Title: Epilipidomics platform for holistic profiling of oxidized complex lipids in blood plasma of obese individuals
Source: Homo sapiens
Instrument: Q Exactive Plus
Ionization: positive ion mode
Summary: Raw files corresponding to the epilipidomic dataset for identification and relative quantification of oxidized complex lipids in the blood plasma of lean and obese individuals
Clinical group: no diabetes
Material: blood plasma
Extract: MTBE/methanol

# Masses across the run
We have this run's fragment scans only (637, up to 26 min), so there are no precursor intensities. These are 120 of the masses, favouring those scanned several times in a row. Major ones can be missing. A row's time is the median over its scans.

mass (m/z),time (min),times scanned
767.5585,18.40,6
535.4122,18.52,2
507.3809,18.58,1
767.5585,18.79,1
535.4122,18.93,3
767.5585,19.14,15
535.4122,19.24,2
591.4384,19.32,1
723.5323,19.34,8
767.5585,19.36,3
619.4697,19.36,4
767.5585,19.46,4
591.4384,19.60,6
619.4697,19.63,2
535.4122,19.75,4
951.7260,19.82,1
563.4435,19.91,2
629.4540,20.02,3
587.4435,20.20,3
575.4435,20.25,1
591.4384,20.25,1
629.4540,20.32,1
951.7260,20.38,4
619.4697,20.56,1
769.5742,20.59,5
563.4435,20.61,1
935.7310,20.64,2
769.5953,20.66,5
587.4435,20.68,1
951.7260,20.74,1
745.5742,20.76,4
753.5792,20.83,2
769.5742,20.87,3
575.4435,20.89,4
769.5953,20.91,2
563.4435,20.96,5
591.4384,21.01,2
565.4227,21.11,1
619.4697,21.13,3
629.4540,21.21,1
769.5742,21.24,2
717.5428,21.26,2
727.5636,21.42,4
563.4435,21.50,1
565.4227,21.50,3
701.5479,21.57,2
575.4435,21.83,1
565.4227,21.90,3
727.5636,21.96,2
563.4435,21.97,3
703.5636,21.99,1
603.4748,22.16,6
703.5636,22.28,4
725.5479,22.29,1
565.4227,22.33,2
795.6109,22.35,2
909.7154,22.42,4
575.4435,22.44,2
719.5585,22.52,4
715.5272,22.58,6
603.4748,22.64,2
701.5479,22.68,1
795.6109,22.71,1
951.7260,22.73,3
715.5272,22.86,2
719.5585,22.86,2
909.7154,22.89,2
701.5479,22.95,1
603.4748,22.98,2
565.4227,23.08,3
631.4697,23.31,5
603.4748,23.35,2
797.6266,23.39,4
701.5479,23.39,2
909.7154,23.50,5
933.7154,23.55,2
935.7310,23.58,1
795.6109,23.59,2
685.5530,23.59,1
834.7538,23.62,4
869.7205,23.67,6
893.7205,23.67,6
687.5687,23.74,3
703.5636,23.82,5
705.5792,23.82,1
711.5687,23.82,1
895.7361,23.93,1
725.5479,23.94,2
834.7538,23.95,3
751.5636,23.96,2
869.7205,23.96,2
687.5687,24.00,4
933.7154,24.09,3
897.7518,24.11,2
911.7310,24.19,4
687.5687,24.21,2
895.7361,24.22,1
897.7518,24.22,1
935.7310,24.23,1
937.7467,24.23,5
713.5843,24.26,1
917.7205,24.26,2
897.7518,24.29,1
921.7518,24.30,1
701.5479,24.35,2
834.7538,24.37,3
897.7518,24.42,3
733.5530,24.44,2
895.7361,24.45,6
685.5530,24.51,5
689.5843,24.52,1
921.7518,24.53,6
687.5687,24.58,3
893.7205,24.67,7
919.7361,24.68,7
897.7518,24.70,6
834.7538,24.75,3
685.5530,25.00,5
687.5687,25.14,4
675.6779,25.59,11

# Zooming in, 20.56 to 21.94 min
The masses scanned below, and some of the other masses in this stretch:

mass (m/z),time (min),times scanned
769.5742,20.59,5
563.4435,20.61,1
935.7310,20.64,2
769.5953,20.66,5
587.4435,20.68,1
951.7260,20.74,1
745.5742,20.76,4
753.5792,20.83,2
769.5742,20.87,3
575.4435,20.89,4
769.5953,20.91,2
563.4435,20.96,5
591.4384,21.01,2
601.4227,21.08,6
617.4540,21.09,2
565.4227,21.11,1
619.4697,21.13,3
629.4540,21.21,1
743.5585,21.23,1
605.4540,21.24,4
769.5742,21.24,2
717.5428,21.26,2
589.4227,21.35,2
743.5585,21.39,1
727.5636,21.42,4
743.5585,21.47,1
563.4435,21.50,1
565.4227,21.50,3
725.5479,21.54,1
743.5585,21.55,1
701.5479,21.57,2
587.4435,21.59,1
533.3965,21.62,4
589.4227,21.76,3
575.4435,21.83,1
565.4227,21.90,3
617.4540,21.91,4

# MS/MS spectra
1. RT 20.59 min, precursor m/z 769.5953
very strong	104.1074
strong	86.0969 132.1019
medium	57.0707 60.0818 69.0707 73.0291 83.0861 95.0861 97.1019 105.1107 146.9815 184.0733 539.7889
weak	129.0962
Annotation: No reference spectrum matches. No confident formula. Low-mass fragments fit 104.1074 C5H14NO+, 97.1019 C7H13+, 95.0861 C7H11+, 86.0969 C5H12N+, 83.0861 C6H11+.

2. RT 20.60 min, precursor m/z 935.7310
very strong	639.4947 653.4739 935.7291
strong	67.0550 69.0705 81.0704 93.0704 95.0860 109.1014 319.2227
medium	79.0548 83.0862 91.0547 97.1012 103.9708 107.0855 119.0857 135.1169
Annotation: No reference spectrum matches. No confident formula. Low-mass fragments fit 135.1169 C10H15+, 119.0857 C9H11+, 109.1014 C8H13+, 97.1012 C7H13+, 95.0860 C7H11+, 93.0704 C7H9+, 91.0547 C7H7+, 83.0862 C6H11+, 81.0704 C6H9+, 79.0548 C6H7+, 69.0705 C5H9+.

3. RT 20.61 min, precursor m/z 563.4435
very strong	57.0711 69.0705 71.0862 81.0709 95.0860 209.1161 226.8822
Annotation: C36H60NaO3+; most likely C36H60O3 as [M+Na]+. No structure assigned. (p = 0.73). Class: Steroids and steroid derivatives. This scan alone may not settle the call.
Annotated peaks: m/z 57.0711 C4H9+ | m/z 69.0705 C5H9+ | m/z 71.0862 C5H11+ | m/z 81.0709 C6H9+ | m/z 95.0860 C7H11+ | m/z 209.1161 C10H18NaO3+
Chance of each structure for C36H60O3 [M+Na]+: CC(=O)CCCCCCC(=O)OC1CCC2(C)C(=CCC3C2CCC2(C)C(C(C)CCCC(C)C)CCC32)C1 (12%) | CC(C)CCCC(C)C1CCC2C3CC=C4CC(OC(=O)CCCCCCCC=O)CCC4(C)C3CCC12C (11%) | none of these (77%)

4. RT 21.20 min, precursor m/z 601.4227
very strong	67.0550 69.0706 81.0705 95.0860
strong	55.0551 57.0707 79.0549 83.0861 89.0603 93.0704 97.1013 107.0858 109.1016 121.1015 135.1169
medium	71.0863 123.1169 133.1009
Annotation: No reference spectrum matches. No confident formula. Low-mass fragments fit 123.1169 C9H15+, 121.1015 C9H13+, 109.1016 C8H13+, 107.0858 C8H11+, 97.1013 C7H13+, 95.0860 C7H11+, 93.0704 C7H9+, 89.0603 C4H9O2+, 83.0861 C6H11+, 81.0705 C6H9+, 79.0549 C6H7+, 71.0863 C5H11+, 69.0706 C5H9+.

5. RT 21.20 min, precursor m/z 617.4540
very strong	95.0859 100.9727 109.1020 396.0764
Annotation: Ion formula probably C34H66O7P+. (p = 0.82).
Annotated peaks: m/z 95.0859 C7H11+ | m/z 109.1020 C8H13+

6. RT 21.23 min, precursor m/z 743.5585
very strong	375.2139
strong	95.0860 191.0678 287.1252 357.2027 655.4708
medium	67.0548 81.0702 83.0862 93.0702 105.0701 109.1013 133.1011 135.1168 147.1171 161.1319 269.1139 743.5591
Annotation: Ion formula probably C47H76NaO5+.

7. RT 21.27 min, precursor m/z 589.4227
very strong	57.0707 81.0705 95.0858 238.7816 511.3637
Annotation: Ion formula probably C32H62O7P+. This scan alone may not settle the call. (p = 0.70).
Annotated peaks: m/z 57.0707 C4H9+ | m/z 81.0705 C6H9+ | m/z 95.0858 C7H11+

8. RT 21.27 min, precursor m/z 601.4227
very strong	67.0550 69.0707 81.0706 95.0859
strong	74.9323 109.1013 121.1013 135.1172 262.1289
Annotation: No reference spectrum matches. No confident formula. Low-mass fragments fit 135.1172 C10H15+, 121.1013 C9H13+, 109.1013 C8H13+, 95.0859 C7H11+, 81.0706 C6H9+.

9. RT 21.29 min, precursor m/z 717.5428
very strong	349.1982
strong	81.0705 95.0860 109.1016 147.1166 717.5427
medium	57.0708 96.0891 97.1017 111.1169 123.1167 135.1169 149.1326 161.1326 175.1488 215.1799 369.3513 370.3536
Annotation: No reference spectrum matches. No confident formula. Low-mass fragments fit 149.1326 C11H17+, 111.1169 C8H15+, 109.1016 C8H13+, 97.1017 C7H13+, 95.0860 C7H11+, 81.0705 C6H9+.

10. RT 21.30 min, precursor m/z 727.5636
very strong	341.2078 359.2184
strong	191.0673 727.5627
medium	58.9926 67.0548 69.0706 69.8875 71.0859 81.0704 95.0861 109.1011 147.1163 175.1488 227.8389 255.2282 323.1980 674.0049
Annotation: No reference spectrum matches. No confident formula. Low-mass fragments fit 95.0861 C7H11+, 81.0704 C6H9+, 71.0859 C5H11+, 69.0706 C5H9+, 67.0548 C5H7+.

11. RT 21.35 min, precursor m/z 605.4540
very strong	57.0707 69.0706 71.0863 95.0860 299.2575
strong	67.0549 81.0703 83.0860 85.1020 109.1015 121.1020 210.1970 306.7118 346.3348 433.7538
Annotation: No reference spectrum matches. No confident formula. Low-mass fragments fit 121.1020 C9H13+, 109.1015 C8H13+, 95.0860 C7H11+, 85.1020 C6H13+, 83.0860 C6H11+, 81.0703 C6H9+, 71.0863 C5H11+, 69.0706 C5H9+, 67.0549 C5H7+.

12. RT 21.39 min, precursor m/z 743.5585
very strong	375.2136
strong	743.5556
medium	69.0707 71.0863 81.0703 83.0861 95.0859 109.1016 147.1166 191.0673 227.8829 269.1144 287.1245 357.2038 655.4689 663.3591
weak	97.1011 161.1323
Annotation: Ion formula probably C47H76NaO5+.

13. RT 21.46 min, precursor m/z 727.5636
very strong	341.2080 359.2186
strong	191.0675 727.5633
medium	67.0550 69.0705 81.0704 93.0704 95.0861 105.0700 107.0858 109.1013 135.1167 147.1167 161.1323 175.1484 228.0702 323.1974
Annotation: Ion formula probably C47H76NaO4+.

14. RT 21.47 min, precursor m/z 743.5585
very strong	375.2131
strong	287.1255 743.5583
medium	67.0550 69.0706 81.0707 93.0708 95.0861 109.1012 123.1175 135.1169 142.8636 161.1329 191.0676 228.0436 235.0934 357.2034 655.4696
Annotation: Ion formula probably C47H76NaO5+.

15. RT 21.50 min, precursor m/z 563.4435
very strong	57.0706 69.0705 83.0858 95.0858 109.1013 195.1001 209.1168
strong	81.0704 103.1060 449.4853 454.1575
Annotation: C36H60NaO3+; most likely C36H60O3 as [M+Na]+. No structure assigned. (p = 0.74). Class: Steroids and steroid derivatives. This scan alone may not settle the call.
Annotated peaks: m/z 57.0706 C4H9+ | m/z 69.0705 C5H9+ | m/z 81.0704 C6H9+ | m/z 83.0858 C6H11+ | m/z 95.0858 C7H11+ | m/z 109.1013 C8H13+ | m/z 195.1001 C9H16NaO3+
Chance of each structure for C36H60O3 [M+Na]+: CC(=O)CCCCCCC(=O)OC1CCC2(C)C(=CCC3C2CCC2(C)C(C(C)CCCC(C)C)CCC32)C1 (12%) | CC(C)CCCC(C)C1CCC2C3CC=C4CC(OC(=O)CCCCCCCC=O)CCC4(C)C3CCC12C (11%) | none of these (77%)

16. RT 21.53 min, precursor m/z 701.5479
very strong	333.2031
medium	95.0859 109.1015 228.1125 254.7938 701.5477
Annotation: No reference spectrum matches. No confident formula. Low-mass fragments fit 109.1015 C8H13+, 95.0859 C7H11+.

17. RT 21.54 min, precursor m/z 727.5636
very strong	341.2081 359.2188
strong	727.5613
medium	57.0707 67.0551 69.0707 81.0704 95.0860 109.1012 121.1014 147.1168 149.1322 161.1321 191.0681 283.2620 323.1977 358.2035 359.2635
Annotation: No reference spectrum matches. No confident formula. Low-mass fragments fit 121.1014 C9H13+, 109.1012 C8H13+, 95.0860 C7H11+, 81.0704 C6H9+.

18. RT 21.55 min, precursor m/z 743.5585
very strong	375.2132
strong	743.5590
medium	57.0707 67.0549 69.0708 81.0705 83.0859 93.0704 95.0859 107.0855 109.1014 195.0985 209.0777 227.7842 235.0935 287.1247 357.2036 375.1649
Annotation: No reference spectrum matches. No confident formula. Low-mass fragments fit 109.1014 C8H13+, 95.0859 C7H11+, 93.0704 C7H9+, 83.0859 C6H11+, 81.0705 C6H9+, 67.0549 C5H7+.

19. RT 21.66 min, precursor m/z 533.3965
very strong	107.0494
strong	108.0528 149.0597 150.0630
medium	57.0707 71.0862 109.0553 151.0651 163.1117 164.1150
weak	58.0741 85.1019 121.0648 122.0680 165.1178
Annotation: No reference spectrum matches. No confident formula. Low-mass fragments fit 107.0494 C7H7O+, 71.0862 C5H11+.

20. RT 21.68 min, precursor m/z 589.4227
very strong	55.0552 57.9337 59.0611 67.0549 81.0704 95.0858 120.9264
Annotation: Ion formula probably C32H62O7P+. This scan alone may not settle the call. (p = 0.72).
Annotated peaks: m/z 55.0552 C4H7+ | m/z 67.0549 C5H7+ | m/z 81.0704 C6H9+ | m/z 95.0858 C7H11+

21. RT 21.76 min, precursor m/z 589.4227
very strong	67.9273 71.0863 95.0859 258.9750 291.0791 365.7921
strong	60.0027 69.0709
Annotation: Ion formula probably C32H62O7P+.

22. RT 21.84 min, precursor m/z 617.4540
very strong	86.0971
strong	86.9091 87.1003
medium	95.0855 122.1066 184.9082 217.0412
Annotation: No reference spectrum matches. No confident formula. Low-mass fragments fit 95.0855 C7H11+, 86.0971 C5H12N+.

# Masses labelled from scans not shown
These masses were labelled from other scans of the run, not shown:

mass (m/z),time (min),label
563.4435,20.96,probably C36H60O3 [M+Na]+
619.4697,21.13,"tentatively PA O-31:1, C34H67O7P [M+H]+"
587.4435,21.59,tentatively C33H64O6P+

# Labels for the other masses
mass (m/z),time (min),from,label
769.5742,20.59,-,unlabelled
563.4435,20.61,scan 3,probably C36H60O3 [M+Na]+
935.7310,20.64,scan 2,unlabelled
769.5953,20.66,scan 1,unlabelled
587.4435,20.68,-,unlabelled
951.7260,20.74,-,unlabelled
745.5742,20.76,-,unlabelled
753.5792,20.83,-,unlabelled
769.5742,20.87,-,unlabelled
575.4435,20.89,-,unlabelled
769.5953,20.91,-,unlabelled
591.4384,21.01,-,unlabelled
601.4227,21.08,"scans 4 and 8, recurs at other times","unlabelled (perhaps background, or a peak's tail)"
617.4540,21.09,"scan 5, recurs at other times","tentatively C34H66O7P+ (perhaps background, or a peak's tail)"
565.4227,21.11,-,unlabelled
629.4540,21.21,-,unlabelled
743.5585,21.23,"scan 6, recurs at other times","tentatively C47H76NaO5+ (perhaps background, or a peak's tail)"
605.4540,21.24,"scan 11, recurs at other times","unlabelled (perhaps background, or a peak's tail)"
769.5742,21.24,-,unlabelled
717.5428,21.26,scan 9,unlabelled
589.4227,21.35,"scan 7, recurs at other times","tentatively C32H62O7P+ (perhaps background, or a peak's tail)"
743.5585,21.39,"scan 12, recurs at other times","tentatively C47H76NaO5+ (perhaps background, or a peak's tail)"
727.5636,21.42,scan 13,tentatively C47H76NaO4+
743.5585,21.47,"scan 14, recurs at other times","tentatively C47H76NaO5+ (perhaps background, or a peak's tail)"
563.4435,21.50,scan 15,probably C36H60O3 [M+Na]+
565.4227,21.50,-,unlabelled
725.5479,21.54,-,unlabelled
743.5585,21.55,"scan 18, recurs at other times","unlabelled (perhaps background, or a peak's tail)"
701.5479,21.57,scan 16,unlabelled
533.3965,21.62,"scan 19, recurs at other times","unlabelled (perhaps background, or a peak's tail)"
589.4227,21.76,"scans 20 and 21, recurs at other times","tentatively C32H62O7P+ (perhaps background, or a peak's tail)"
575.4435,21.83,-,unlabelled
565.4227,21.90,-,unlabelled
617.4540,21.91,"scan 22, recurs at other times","unlabelled (perhaps background, or a peak's tail)"